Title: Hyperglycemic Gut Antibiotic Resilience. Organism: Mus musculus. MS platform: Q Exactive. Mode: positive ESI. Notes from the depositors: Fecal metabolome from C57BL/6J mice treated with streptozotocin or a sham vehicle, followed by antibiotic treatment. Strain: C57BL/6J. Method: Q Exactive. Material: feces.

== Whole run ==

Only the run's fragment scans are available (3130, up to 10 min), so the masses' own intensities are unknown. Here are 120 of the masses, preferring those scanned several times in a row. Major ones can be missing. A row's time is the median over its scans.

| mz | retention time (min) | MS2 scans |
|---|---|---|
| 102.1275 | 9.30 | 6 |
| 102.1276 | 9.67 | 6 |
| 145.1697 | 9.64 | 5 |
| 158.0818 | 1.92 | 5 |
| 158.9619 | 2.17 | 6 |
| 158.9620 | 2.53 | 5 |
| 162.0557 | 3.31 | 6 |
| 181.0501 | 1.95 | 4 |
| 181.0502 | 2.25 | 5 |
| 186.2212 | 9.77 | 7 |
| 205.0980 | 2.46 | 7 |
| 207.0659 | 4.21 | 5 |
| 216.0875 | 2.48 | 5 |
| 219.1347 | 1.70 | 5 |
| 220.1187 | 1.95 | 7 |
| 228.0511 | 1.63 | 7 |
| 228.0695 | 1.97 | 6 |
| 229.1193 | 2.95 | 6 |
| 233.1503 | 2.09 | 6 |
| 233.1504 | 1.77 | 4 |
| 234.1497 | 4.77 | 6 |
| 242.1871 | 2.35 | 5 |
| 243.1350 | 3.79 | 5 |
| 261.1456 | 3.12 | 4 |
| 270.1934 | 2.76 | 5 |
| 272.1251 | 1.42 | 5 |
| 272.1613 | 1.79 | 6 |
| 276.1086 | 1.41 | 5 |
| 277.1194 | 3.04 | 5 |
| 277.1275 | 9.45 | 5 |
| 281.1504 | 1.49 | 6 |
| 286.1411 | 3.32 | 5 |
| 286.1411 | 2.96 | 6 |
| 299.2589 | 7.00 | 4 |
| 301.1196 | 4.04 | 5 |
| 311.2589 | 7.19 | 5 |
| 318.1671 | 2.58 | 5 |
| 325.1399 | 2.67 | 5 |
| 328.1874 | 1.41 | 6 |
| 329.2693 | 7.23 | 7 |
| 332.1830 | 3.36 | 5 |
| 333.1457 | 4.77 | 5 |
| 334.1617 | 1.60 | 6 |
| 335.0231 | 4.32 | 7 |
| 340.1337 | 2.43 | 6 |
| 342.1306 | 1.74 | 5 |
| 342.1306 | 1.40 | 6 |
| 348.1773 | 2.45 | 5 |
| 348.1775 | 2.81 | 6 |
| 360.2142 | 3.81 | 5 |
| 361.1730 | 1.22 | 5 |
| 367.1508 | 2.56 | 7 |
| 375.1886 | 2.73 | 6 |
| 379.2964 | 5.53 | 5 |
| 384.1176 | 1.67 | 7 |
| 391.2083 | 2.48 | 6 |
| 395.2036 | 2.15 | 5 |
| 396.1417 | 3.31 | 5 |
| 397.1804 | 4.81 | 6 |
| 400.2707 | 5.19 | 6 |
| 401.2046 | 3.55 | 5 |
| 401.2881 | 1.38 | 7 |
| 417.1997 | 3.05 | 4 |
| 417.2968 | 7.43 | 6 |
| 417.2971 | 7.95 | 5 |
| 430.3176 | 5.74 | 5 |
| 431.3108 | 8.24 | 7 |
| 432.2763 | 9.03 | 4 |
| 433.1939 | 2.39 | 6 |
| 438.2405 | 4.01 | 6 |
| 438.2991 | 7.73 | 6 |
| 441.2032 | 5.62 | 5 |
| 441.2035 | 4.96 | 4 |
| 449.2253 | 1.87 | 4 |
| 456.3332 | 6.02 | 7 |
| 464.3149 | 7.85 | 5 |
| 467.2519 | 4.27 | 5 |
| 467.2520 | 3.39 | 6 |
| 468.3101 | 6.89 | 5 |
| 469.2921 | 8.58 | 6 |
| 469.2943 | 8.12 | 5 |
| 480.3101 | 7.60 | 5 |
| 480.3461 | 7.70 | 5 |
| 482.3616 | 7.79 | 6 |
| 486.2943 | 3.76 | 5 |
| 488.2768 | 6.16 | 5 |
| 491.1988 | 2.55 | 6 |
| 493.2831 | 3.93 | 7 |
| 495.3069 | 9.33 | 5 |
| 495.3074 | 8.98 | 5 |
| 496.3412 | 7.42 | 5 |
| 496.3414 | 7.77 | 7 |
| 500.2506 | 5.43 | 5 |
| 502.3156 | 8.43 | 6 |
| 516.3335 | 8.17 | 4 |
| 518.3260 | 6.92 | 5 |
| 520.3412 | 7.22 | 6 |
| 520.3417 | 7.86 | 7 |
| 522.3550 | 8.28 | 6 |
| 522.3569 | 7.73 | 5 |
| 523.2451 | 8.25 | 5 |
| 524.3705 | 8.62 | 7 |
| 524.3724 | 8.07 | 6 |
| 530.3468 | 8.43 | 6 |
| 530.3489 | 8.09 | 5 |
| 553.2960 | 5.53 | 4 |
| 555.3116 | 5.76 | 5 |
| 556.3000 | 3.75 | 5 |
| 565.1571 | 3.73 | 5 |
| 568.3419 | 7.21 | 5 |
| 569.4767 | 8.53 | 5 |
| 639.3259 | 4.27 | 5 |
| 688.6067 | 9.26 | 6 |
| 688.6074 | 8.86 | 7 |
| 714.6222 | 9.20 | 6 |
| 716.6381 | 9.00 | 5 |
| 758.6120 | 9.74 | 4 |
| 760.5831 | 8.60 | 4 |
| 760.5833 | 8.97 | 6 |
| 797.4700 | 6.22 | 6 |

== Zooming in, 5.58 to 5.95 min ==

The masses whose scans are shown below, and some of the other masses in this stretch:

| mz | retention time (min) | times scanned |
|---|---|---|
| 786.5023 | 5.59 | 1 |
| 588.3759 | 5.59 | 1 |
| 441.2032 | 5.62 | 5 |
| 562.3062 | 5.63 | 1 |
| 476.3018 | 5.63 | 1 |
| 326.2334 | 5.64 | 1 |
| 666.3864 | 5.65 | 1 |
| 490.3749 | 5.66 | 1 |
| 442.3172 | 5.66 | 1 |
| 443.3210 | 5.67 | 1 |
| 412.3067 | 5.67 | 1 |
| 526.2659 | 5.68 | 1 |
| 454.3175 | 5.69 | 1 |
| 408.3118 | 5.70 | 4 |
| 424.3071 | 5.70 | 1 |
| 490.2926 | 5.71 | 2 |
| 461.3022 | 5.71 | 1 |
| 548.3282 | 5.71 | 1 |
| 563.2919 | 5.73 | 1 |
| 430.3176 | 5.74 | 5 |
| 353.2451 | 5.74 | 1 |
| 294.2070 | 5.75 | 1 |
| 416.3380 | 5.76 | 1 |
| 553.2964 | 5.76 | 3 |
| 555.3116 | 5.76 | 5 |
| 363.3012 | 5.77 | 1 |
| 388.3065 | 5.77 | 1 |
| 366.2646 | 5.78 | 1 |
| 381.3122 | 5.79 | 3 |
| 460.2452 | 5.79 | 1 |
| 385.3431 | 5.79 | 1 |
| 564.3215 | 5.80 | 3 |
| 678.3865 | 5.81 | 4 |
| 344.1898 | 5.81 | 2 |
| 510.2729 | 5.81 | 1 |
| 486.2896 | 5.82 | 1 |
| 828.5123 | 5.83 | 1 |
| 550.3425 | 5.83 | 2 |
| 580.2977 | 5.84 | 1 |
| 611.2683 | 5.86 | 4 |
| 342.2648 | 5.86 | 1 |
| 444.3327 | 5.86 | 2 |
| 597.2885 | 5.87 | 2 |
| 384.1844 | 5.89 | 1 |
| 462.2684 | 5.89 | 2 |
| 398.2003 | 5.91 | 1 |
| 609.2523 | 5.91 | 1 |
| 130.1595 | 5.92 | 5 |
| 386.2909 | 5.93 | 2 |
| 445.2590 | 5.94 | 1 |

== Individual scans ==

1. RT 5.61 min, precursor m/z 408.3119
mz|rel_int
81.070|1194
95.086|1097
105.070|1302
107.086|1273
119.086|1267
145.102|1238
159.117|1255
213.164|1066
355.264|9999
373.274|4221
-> Composition C24H42NO4+; not identified further.
Annotated peaks:
81.070 = C6H9+
95.086 = C7H11+
105.070 = C8H9+
107.086 = C8H11+
119.086 = C9H11+
145.102 = C11H13+
159.117 = C12H15+
213.164 = C16H21+
355.264 = C24H35O2+ (loss of 2 H2O + NH3)
373.274 = C24H37O3+ (loss of H2O + NH3)
Ranked candidates for C24H38O4 [M+NH4]+:
Apocholic acid, CC(CCC(=O)O)C1CCC2=C3CCC4CC(O)CCC4(C)C3CC(O)C21C (37%)
7alpha-hydroxy-3-oxo-5beta-cholan-24-oate, CC(CCC(=O)O)C1CCC2C3C(O)CC4CC(=O)CCC4(C)C3CCC12C (7%)
other (56%)

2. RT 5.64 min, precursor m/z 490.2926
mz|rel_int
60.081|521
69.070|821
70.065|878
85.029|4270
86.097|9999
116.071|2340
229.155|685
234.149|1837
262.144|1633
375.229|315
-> Ion C26H40N3O6+, likely [M+H]+ of C26H39N3O6; structure open.
Annotated peaks:
60.081 = C3H10N+
69.070 = C5H9+
70.065 = C4H8N+
85.029 = C4H5O2+
86.097 = C5H12N+
116.071 = C5H10NO2+
229.155 = C11H21N2O3+
234.149 = C14H20NO2+
262.144 = C15H20NO3+

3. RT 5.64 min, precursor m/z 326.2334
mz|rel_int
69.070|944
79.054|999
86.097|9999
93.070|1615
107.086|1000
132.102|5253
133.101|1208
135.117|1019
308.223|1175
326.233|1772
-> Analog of JA-L-Ile (CCC=CCC1C(=O)CCC1CC(=O)NC(C(=O)O)C(C)CC); mass difference +2.0157, +H2. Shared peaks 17, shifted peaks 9. That gives C18H31NO4 ([M+H]+). The formula is firmer than the structure.
Annotated peaks:
69.070 = C5H9+
79.054 = C6H7+
86.097 = C5H12N+
93.070 = C7H9+
107.086 = C8H11+
132.102 = C6H14NO2+ (loss of C12H18O2)
133.101 = C10H13+ (loss of C8H19NO4)
135.117 = C10H15+ (loss of C8H17NO4)
308.223 = C18H30NO3+ (loss of H2O)
326.233 = precursor

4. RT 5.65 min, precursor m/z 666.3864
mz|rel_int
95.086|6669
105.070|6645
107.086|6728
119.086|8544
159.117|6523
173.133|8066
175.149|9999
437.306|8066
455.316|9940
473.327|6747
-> Ion C35H56NO11+, likely [M+NH4]+ of C35H52O11; structure open.
Annotated peaks:
95.086 = C7H11+
105.070 = C8H9+
107.086 = C8H11+
119.086 = C9H11+
159.117 = C12H15+
173.133 = C13H17+
175.149 = C13H19+
437.306 = C29H41O3+
455.316 = C29H43O4+
473.327 = C29H45O5+ (loss of C6H11NO6)

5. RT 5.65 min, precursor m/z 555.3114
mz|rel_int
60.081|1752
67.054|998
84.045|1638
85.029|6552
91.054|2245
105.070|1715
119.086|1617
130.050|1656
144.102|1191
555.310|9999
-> Candidate ion formulas, none certain: C28H47N2O7S+, score 0.45. Low-mass fragments fit 144.102 C7H14NO2+, 130.050 C5H8NO3+, 119.086 C9H11+, 105.070 C8H9+, 91.054 C7H7+, 85.029 C4H5O2+, 84.045 C4H6NO+, 67.054 C5H7+, 60.081 C3H10N+. Often a marker: 91.054 (benzyl or tropylium), 85.029 (the acylcarnitine marker), 84.045 (glutamate or glutamine fragment); isomers are possible.

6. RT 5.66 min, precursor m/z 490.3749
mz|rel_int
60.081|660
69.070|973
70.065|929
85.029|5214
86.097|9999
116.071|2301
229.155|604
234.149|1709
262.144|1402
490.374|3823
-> Ion formula probably C26H52NO7+. Another ion of the same compound would help confirm this.
Annotated peaks:
60.081 = C3H10N+
69.070 = C5H9+
70.065 = C4H8N+
85.029 = C4H5O2+
86.097 = C5H12N+
116.071 = C5H10NO2+
234.149 = C14H20NO2+
262.144 = C15H20NO3+
490.374 = precursor

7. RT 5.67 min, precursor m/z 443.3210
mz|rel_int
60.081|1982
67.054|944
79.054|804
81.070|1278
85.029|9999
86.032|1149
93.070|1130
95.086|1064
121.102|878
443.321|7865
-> A weak lead: CAR 17:2;O2, C24H43NO6, [M+H]+. The selected precursor is its M+1 isotope peak.

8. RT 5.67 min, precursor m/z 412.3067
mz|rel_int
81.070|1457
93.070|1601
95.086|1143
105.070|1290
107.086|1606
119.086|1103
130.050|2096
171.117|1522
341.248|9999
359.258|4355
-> Composition C23H42NO5+; not identified further. Class: Steroids and steroid derivatives.
Annotated peaks:
81.070 = C6H9+
93.070 = C7H9+
95.086 = C7H11+
105.070 = C8H9+
107.086 = C8H11+
119.086 = C9H11+
171.117 = C13H15+
341.248 = C23H33O2+
359.258 = C23H35O3+ (loss of 2 H2O + NH3)

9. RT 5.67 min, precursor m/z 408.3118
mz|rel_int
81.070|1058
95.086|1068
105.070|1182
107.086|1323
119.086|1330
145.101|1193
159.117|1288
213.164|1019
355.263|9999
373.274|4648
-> Composition C24H42NO4+; not identified further.
Annotated peaks:
81.070 = C6H9+
95.086 = C7H11+
105.070 = C8H9+
107.086 = C8H11+
119.086 = C9H11+
145.101 = C11H13+
159.117 = C12H15+
213.164 = C16H21+
355.263 = C24H35O2+ (loss of 2 H2O + NH3)
373.274 = C24H37O3+ (loss of H2O + NH3)
Ranked candidates for C24H38O4 [M+NH4]+:
Apocholic acid, CC(CCC(=O)O)C1CCC2=C3CCC4CC(O)CCC4(C)C3CC(O)C21C (37%)
7alpha-hydroxy-3-oxo-5beta-cholan-24-oate, CC(CCC(=O)O)C1CCC2C3C(O)CC4CC(=O)CCC4(C)C3CCC12C (7%)
other (56%)

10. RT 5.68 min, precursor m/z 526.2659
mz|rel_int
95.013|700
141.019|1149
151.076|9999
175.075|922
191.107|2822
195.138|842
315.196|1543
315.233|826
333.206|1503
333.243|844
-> Ion C26H40NO10+, likely [M+NH4]+ of C26H36O10; structure open. Class: Organooxygen compounds.
Annotated peaks:
95.013 = C5H3O2+
141.019 = C6H5O4+
151.076 = C9H11O2+
175.075 = C11H11O2+
191.107 = C12H15O2+
195.138 = C12H19O2+
315.196 = C20H27O3+
315.233 = C21H31O2+
333.206 = C20H29O4+ (loss of C6H11NO6)
333.243 = C21H33O3+ (loss of C5H7NO7)

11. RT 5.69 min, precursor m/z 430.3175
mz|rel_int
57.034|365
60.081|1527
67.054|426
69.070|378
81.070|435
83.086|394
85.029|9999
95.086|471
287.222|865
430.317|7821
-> Fragments are those of a acylcarnitine. Mass fits CAR 16:1;O2, C23H43NO6, as [M+H]+.
Annotated peaks:
60.081 = C3H10N+
67.054 = C5H7+
81.070 = C6H9+
85.029 = C4H5O2+
95.086 = C7H11+
287.222 = C16H31O4+ (loss of C7H13NO2)
430.317 = precursor

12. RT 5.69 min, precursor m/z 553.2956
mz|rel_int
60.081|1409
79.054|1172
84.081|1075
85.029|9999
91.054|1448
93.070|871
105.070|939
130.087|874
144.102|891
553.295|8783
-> Ion formula probably C26H46N2NaO7S+. Another ion of the same compound would help confirm this.
Annotated peaks:
60.081 = C3H10N+
79.054 = C6H7+
84.081 = C5H10N+
85.029 = C4H5O2+
91.054 = C7H7+
93.070 = C7H9+
105.070 = C8H9+
130.087 = C6H12NO2+
144.102 = C7H14NO2+
553.295 = precursor

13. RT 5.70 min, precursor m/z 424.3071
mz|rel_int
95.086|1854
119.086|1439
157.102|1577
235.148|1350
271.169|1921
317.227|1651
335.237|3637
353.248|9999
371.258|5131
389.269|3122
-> Composition C24H42NO5+; not identified further. Class: Steroids and steroid derivatives.
Annotated peaks:
95.086 = C7H11+
119.086 = C9H11+
157.102 = C12H13+
335.237 = C24H31O+
353.248 = C24H33O2+
371.258 = C24H35O3+ (loss of 2 H2O + NH3)
389.269 = C24H37O4+ (loss of H2O + NH3)

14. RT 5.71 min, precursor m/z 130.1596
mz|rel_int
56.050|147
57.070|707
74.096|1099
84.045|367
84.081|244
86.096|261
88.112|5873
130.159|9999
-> Composition C8H20N+; not identified further.
Annotated peaks:
57.070 = C4H9+ (loss of C4H11N)
74.096 = C4H12N+ (loss of C4H8)
86.096 = C5H12N+ (loss of C3H8)
88.112 = C5H14N+ (loss of C3H6)
130.159 = precursor

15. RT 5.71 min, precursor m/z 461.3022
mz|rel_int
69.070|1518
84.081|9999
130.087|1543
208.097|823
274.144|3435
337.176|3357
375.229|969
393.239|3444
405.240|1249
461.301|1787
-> Ion C26H41N2O5+, likely [M+H]+ of C26H40N2O5; structure open.
Annotated peaks:
69.070 = C5H9+
84.081 = C5H10N+
130.087 = C6H12NO2+
208.097 = C11H14NO3+
274.144 = C16H20NO3+ (loss of C10H21NO2)
337.176 = C17H25N2O5+ (loss of C9H16)
375.229 = C21H31N2O4+ (loss of C5H10O)
393.239 = C21H33N2O5+ (loss of C5H8)
405.240 = C22H33N2O5+ (loss of C4H8)
461.301 = precursor

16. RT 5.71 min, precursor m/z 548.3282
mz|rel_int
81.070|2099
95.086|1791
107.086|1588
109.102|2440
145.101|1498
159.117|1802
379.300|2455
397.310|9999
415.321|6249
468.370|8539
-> Composition C27H50NO8S+; not identified further.
Annotated peaks:
81.070 = C6H9+
95.086 = C7H11+
107.086 = C8H11+
109.102 = C8H13+
145.101 = C11H13+
159.117 = C12H15+
468.370 = C27H50NO5+ (loss of SO3)

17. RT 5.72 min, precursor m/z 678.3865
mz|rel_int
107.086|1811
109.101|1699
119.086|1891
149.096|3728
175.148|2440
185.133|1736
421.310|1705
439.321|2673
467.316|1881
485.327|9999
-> Ion C36H56NO11+, likely [M+NH4]+ of C36H52O11; structure open.
Annotated peaks:
107.086 = C8H11+
109.101 = C8H13+
119.086 = C9H11+
149.096 = C10H13O+
175.148 = C13H19+
185.133 = C14H17+
421.310 = C29H41O2+
439.321 = C29H43O3+
467.316 = C30H43O4+
485.327 = C30H45O5+ (loss of C6H11NO6)

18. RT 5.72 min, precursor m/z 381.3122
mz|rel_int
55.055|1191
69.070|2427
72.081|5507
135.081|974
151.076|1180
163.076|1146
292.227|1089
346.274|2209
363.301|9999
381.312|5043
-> Ion formula probably C22H41N2O3+.
Annotated peaks:
55.055 = C4H7+
69.070 = C5H9+
72.081 = C4H10N+
135.081 = C9H11O+
151.076 = C9H11O2+
163.076 = C10H11O2+
292.227 = C18H30NO2+ (loss of C4H11NO)
346.274 = C22H36NO2+ (loss of H2O + NH3)
363.301 = C22H39N2O2+ (loss of H2O)
381.312 = precursor

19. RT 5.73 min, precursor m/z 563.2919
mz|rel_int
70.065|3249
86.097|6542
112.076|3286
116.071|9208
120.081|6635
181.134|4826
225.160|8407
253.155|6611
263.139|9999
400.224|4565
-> Ion C28H43N4O6S+, likely [M+H]+ of C28H42N4O6S; structure open. This scan alone may not settle the call.
Annotated peaks:
70.065 = C4H8N+
86.097 = C5H12N+
112.076 = C6H10NO+
116.071 = C5H10NO2+
120.081 = C8H10N+
181.134 = C10H17N2O+
225.160 = C12H21N2O2+
253.155 = C13H21N2O3+
263.139 = C14H19N2O3+
400.224 = C22H30N3O4+ (loss of C6H13NO2S)

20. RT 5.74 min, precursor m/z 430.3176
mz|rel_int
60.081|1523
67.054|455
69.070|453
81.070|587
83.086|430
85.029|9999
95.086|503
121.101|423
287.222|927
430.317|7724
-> Fragments are those of a acylcarnitine. Mass fits CAR 16:1;O2, C23H43NO6, as [M+H]+.
Annotated peaks:
60.081 = C3H10N+
67.054 = C5H7+
69.070 = C5H9+
81.070 = C6H9+
83.086 = C6H11+
85.029 = C4H5O2+
95.086 = C7H11+
121.101 = C9H13+
287.222 = C16H31O4+ (loss of C7H13NO2)
430.317 = precursor

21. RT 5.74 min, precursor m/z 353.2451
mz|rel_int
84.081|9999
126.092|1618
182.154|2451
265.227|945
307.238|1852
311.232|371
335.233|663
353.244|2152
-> Ion formula probably C19H33N2O4+.
Annotated peaks:
84.081 = C5H10N+
126.092 = C7H12NO+
182.154 = C11H20NO+ (loss of C8H13NO3)
265.227 = C16H29N2O+ (loss of C3H4O3)
307.238 = C18H31N2O2+ (loss of CH2O2)
335.233 = C19H31N2O3+ (loss of H2O)
353.244 = precursor

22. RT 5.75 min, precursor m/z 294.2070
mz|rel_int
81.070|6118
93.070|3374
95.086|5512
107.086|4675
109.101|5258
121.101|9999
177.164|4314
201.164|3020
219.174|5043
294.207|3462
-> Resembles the [M+H]+ spectrum of FA 18:3 amide of glycine (m/z 336.2533); the precursor differs by -C3H6. 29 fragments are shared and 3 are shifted. Formula C17H27NO3, [M+H]+. Suggests C3H6 fewer (shorter chain). Treat the relationship as a lead only.
Annotated peaks:
81.070 = C6H9+
93.070 = C7H9+
95.086 = C7H11+ (loss of C10H17NO3)
107.086 = C8H11+ (loss of C9H17NO3)
109.101 = C8H13+ (loss of C9H15NO3)
121.101 = C9H13+ (loss of C8H15NO3)
177.164 = C13H21+ (loss of C4H7NO3)
201.164 = C15H21+ (loss of C2H7NO3)
219.174 = C15H23O+ (loss of C2H5NO2)
294.207 = precursor

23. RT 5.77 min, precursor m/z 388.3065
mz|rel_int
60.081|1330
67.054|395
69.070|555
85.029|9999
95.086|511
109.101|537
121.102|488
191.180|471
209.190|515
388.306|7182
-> Fragments are those of a acylcarnitine. Mass fits CAR 14:0;O, C21H41NO5, as [M+H]+. Only the carbons, unsaturation and extra oxygens of the chain are known.
Annotated peaks:
60.081 = C3H10N+
69.070 = C5H9+
85.029 = C4H5O2+
95.086 = C7H11+
109.101 = C8H13+
121.102 = C9H13+
191.180 = C14H23+
209.190 = C14H25O+ (loss of C7H17NO4)
388.306 = precursor

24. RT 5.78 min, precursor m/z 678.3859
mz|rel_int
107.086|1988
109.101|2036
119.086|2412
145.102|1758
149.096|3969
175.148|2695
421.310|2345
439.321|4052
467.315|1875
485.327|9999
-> Ion C36H56NO11+, likely [M+NH4]+ of C36H52O11; structure open.
Annotated peaks:
107.086 = C8H11+
109.101 = C8H13+
119.086 = C9H11+
145.102 = C11H13+
149.096 = C10H13O+
175.148 = C13H19+
421.310 = C29H41O2+
439.321 = C29H43O3+
467.315 = C30H43O4+
485.327 = C30H45O5+ (loss of C6H11NO6)

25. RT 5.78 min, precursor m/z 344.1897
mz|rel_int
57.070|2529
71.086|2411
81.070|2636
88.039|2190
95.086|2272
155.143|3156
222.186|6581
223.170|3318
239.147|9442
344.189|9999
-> Ion C17H30NO4S+, likely [M+H]+ of C17H29NO4S; structure open.
Annotated peaks:
57.070 = C4H9+
71.086 = C5H11+
81.070 = C6H9+
88.039 = C3H6NO2+
95.086 = C7H11+
155.143 = C10H19O+ (loss of C7H11NO3S)
222.186 = C14H24NO+ (loss of C3H6O3S)
223.170 = C14H23O2+ (loss of C3H7NO2S)
239.147 = C14H23OS+ (loss of C3H7NO3)
344.189 = precursor

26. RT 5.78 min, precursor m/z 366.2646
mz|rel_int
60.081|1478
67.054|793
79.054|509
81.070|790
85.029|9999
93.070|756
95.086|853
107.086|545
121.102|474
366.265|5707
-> Level 3: CAR 14:3 | C21H35NO4 | [M+H]+.
Annotated peaks:
60.081 = C3H10N+
67.054 = C5H7+
79.054 = C6H7+
81.070 = C6H9+
85.029 = C4H5O2+
93.070 = C7H9+
95.086 = C7H11+
107.086 = C8H11+
121.102 = C9H13+
366.265 = precursor

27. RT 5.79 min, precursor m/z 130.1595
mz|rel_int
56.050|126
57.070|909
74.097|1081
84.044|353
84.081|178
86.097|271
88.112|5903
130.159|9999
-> Composition C8H20N+; not identified further. Class: Organonitrogen compounds.
Annotated peaks:
57.070 = C4H9+ (loss of C4H11N)
74.097 = C4H12N+ (loss of C4H8)
86.097 = C5H12N+ (loss of C3H8)
88.112 = C5H14N+ (loss of C3H6)
130.159 = precursor

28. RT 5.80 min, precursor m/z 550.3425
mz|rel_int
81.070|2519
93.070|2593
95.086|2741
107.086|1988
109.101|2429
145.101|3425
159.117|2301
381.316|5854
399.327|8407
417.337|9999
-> Composition C27H52NO8S+; not identified further.
Annotated peaks:
81.070 = C6H9+
93.070 = C7H9+
95.086 = C7H11+
107.086 = C8H11+
109.101 = C8H13+
145.101 = C11H13+
159.117 = C12H15+

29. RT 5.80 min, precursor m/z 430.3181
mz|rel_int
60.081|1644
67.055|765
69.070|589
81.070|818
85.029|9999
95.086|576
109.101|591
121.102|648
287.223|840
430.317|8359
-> Lipid: CAR 16:1;O2 (C23H43NO6, [M+H]+).
Annotated peaks:
60.081 = C3H10N+
67.055 = C5H7+
69.070 = C5H9+
81.070 = C6H9+
85.029 = C4H5O2+
95.086 = C7H11+
109.101 = C8H13+
121.102 = C9H13+
287.223 = C16H31O4+ (loss of C7H13NO2)
430.317 = precursor

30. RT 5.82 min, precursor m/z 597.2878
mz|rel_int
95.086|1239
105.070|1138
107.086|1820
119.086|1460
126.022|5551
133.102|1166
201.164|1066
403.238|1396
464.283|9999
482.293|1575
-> Likely Taurochenodeoxycholic acid 3-sulfate, CC(CCC(=O)NCCS(=O)(=O)O)C1CCC2C3C(O)CC4CC(OS(=O)(=O)O)CCC4(C)C3CCC12C or a close isomer (C26H45NO9S2, [M+NH4]+).
Annotated peaks:
95.086 = C7H11+
105.070 = C8H9+
107.086 = C8H11+
119.086 = C9H11+
126.022 = C2H8NO3S+
133.102 = C10H13+
201.164 = C15H21+
Ranked candidates for C26H45NO9S2 [M+NH4]+:
Taurochenodeoxycholic acid 3-sulfate, CC(CCC(=O)NCCS(=O)(=O)O)C1CCC2C3C(O)CC4CC(OS(=O)(=O)O)CCC4(C)C3CCC12C (22%)
Taurochenodeoxycholic acid 7-sulfate, CC(CCC(=O)NCCS(=O)(=O)O)C1CCC2C3C(OS(=O)(=O)O)CC4CC(O)CCC4(C)C3CCC12C (12%)
taurodeoxycholic acid 3-sulfate, CC(CCC(=O)NCCS(=O)(=O)O)C1CCC2C3CCC4CC(OS(=O)(=O)O)CCC4(C)C3CC(O)C12C (9%)
other (57%)

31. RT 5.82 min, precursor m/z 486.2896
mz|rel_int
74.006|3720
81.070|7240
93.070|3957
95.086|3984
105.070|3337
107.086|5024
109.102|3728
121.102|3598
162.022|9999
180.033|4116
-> Ion C25H44NO6S+, likely [M+H]+ of C25H43NO6S; structure open.
Annotated peaks:
74.006 = C2H4NS+
81.070 = C6H9+
93.070 = C7H9+
95.086 = C7H11+
105.070 = C8H9+
107.086 = C8H11+
109.102 = C8H13+
121.102 = C9H13+
162.022 = C5H8NO3S+
180.033 = C5H10NO4S+

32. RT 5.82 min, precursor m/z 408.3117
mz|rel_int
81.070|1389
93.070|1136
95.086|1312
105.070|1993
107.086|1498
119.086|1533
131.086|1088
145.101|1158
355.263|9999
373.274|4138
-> Composition C24H42NO4+; not identified further.
Annotated peaks:
81.070 = C6H9+
93.070 = C7H9+
95.086 = C7H11+
105.070 = C8H9+
107.086 = C8H11+
119.086 = C9H11+
131.086 = C10H11+
145.101 = C11H13+
355.263 = C24H35O2+ (loss of 2 H2O + NH3)
373.274 = C24H37O3+ (loss of H2O + NH3)

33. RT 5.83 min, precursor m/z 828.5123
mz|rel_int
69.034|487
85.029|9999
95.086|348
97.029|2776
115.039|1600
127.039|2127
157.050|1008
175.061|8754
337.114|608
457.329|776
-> Ion C43H74NO14+, likely [M+NH4]+ of C43H70O14; structure open.
Annotated peaks:
69.034 = C4H5O+
85.029 = C4H5O2+
97.029 = C5H5O2+
115.039 = C5H7O3+
127.039 = C6H7O3+
157.050 = C7H9O4+
175.061 = C7H11O5+
337.114 = C13H21O10+

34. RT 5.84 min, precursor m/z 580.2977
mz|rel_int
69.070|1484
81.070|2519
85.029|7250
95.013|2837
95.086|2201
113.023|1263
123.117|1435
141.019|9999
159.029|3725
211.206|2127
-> Ion C26H46NO13+, likely [M+NH4]+ of C26H42O13; structure open.
Annotated peaks:
69.070 = C5H9+
81.070 = C6H9+
85.029 = C4H5O2+
95.013 = C5H3O2+
95.086 = C7H11+
113.023 = C5H5O3+
123.117 = C9H15+
141.019 = C6H5O4+
159.029 = C6H7O5+
211.206 = C14H27O+

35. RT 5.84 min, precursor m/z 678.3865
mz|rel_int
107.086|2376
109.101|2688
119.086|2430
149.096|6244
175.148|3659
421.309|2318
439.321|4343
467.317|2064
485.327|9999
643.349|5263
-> Ion C36H56NO11+, likely [M+NH4]+ of C36H52O11; structure open.
Annotated peaks:
107.086 = C8H11+
109.101 = C8H13+
119.086 = C9H11+
149.096 = C10H13O+
175.148 = C13H19+
421.309 = C29H41O2+
439.321 = C29H43O3+
467.317 = C30H43O4+
485.327 = C30H45O5+ (loss of C6H11NO6)
643.349 = C36H51O10+ (loss of H2O + NH3)

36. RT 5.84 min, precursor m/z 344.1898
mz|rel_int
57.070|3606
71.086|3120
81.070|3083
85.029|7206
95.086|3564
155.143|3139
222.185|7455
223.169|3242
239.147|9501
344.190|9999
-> Ion C17H30NO4S+, likely [M+H]+ of C17H29NO4S; structure open.
Annotated peaks:
57.070 = C4H9+
71.086 = C5H11+
81.070 = C6H9+
85.029 = C4H5O2+
95.086 = C7H11+
155.143 = C10H19O+ (loss of C7H11NO3S)
222.185 = C14H24NO+ (loss of C3H6O3S)
223.169 = C14H23O2+ (loss of C3H7NO2S)
239.147 = C14H23OS+ (loss of C3H7NO3)
344.190 = precursor

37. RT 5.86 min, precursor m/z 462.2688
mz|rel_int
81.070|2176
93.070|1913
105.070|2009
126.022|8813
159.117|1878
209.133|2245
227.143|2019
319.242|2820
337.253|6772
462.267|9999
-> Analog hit: (((7a,12b)-7,12-dihydroxy-24-oxocholan-24-yl)amino)ethanesulfonic acid | CC(CCC(=O)NCCS(=O)(=O)O)C1CCC2C3C(O)CC4CCCCC4(C)C3CC(O)C12C | [M+H-2H2O]+ | delta -2.0157 | -H2. 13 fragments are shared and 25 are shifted. Ion formula C26H40NO4S+. The link is tentative.
Annotated peaks:
81.070 = C6H9+
93.070 = C7H9+
105.070 = C8H9+
126.022 = C2H8NO3S+
159.117 = C12H15+
209.133 = C16H17+
227.143 = C16H19O+
319.242 = C24H31+
337.253 = C24H33O+ (loss of C2H7NO3S)
462.267 = precursor

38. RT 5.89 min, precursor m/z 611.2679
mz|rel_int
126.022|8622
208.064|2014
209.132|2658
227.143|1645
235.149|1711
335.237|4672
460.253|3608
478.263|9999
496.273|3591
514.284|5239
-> Ion C26H47N2O10S2+, likely [M+NH4]+ of C26H43NO10S2; structure open.
Annotated peaks:
126.022 = C2H8NO3S+
208.064 = C7H14NO4S+
227.143 = C16H19O+
460.253 = C22H38NO9+ (loss of C4H9NOS2)
514.284 = C26H44NO7S+ (loss of H3NO3S)
Ranked candidates for C26H43NO10S2 [M+NH4]+:
CC(CCC(=O)NCCS(=O)(=O)O)C1CCC2C3C(=O)CC4CC(OS(=O)(=O)O)CCC4(C)C3CC(O)C12C (in silico) (6%)
CC(CCC(=O)NCCS(=O)(=O)O)C1CCC2C3C(OS(=O)(=O)O)CC4CC(=O)CCC4(C)C3CC(O)C12C (in silico) (4%)
other (90%)

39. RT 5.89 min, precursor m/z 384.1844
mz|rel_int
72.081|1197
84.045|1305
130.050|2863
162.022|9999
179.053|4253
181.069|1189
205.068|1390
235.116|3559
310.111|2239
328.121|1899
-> Ion C19H30NO5S+, likely [M+H]+ of C19H29NO5S; structure open. Class: Carboxylic acids and derivatives.
Annotated peaks:
72.081 = C4H10N+
84.045 = C4H6NO+
130.050 = C5H8NO3+
162.022 = C5H8NO3S+
179.053 = C10H11OS+
181.069 = C10H13OS+
205.068 = C12H13OS+ (loss of C7H17NO4)
235.116 = C14H19OS+ (loss of C5H11NO4)
310.111 = C15H20NO4S+ (loss of C4H10O)
328.121 = C15H22NO5S+ (loss of C4H8)

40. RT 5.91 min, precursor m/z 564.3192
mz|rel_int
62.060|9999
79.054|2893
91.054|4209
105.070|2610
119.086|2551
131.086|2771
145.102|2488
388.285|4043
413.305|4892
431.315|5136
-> Ion formula probably C27H50NO9S+. This scan alone may not settle the call.
Annotated peaks:
79.054 = C6H7+
91.054 = C7H7+
105.070 = C8H9+
119.086 = C9H11+
131.086 = C10H11+
145.102 = C11H13+
388.285 = C24H38NO3+

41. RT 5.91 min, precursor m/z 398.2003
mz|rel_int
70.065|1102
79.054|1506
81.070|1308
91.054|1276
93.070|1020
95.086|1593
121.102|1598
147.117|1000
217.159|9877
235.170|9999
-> Ion formula probably C20H32NO5S+.
Annotated peaks:
70.065 = C4H8N+
79.054 = C6H7+
81.070 = C6H9+
91.054 = C7H7+
93.070 = C7H9+
95.086 = C7H11+
121.102 = C9H13+
147.117 = C11H15+
217.159 = C15H21O+ (loss of C5H11NO4S)
235.170 = C15H23O2+ (loss of C5H9NO3S)

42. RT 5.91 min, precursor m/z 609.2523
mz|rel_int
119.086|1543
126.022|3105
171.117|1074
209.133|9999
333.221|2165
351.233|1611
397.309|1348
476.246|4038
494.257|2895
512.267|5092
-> Ion formula probably C26H45N2O10S2+.
Annotated peaks:
119.086 = C9H11+
126.022 = C2H8NO3S+
171.117 = C13H15+
397.309 = C22H41N2O4+
476.246 = C23H40O8S+•
Ranked candidates for C26H41NO10S2 [M+NH4]+:
CC(CCC(=O)NCCS(=O)(=O)O)C1CCC2C3C(=O)CC4CC(=O)CCC4(C)C3CC(OS(=O)(=O)O)C12C (in silico) (11%)
CC(CCC(=O)NCCS(=O)(=O)O)C1CCC2C3C(OS(=O)(=O)O)CC4=CC(=O)CCC4(C)C3CC(O)C12C (in silico) (4%)
other (85%)

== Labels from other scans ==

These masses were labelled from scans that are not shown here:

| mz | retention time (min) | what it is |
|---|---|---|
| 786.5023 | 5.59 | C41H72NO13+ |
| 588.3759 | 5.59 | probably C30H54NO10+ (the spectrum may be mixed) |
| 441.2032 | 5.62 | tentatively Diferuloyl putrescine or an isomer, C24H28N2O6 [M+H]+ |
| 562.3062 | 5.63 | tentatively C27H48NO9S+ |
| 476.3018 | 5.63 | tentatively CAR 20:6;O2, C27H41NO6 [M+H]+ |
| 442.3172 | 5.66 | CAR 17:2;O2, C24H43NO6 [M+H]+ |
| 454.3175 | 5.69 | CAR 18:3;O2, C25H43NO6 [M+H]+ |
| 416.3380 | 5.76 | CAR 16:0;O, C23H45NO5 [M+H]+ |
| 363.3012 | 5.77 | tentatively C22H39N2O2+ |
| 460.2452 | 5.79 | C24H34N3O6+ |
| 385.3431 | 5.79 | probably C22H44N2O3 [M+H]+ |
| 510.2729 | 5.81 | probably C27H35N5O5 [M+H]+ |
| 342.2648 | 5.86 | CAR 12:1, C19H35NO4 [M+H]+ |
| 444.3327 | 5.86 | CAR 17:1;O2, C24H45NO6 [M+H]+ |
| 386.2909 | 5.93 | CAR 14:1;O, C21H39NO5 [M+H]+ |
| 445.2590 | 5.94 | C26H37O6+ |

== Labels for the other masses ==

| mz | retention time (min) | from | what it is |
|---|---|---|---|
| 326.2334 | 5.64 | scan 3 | probably C18H31NO4 [M+H]+ |
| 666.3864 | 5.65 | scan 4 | probably C35H52O11 [M+NH4]+ |
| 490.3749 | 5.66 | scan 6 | tentatively C26H52NO7+ |
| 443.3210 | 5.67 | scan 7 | perhaps an isotope peak of C24H44NO6+ |
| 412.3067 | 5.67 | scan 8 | C23H42NO5+ |
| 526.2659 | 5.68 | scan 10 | probably C26H36O10 [M+NH4]+ |
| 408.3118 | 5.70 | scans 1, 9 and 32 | C24H42NO4+ |
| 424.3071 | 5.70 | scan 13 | C24H42NO5+ |
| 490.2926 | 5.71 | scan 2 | probably C26H39N3O6 [M+H]+ |
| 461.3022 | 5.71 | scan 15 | probably C26H40N2O5 [M+H]+ |
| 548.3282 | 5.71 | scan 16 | C27H50NO8S+ |
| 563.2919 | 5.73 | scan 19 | probably C28H42N4O6S [M+H]+ |
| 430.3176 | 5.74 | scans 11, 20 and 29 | CAR 16:1;O2, C23H43NO6 [M+H]+ |
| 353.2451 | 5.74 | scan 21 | tentatively C19H33N2O4+ |
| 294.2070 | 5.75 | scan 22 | probably C17H27NO3 [M+H]+ |
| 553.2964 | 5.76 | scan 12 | tentatively C26H46N2NaO7S+ |
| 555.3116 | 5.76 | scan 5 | no label |
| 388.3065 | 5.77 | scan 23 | CAR 14:0;O, C21H41NO5 [M+H]+ |
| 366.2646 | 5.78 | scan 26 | CAR 14:3, C21H35NO4 [M+H]+ |
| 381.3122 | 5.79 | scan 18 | tentatively C22H41N2O3+ |
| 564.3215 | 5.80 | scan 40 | tentatively C27H50NO9S+ |
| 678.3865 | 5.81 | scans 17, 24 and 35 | probably C36H52O11 [M+NH4]+ |
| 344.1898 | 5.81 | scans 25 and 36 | probably C17H29NO4S [M+H]+ |
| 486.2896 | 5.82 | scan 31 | probably C25H43NO6S [M+H]+ |
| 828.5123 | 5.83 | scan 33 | probably C43H70O14 [M+NH4]+ |
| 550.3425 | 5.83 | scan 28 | C27H52NO8S+ |
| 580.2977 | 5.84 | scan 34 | probably C26H42O13 [M+NH4]+ |
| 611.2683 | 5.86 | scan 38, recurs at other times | probably C26H43NO10S2 [M+NH4]+ (perhaps background, or a peak's tail) |
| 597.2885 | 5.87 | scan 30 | likely Taurochenodeoxycholic acid 3-sulfate or an isomer, C26H45NO9S2 [M+NH4]+ |
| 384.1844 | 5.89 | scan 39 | probably C19H29NO5S [M+H]+ |
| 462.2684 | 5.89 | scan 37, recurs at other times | C26H40NO4S+ (perhaps background, or a peak's tail) |
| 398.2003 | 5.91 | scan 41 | tentatively C20H32NO5S+ |
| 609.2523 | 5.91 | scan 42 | tentatively C26H45N2O10S2+ |
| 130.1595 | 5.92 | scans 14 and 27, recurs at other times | C8H20N+ (perhaps background, or a peak's tail) |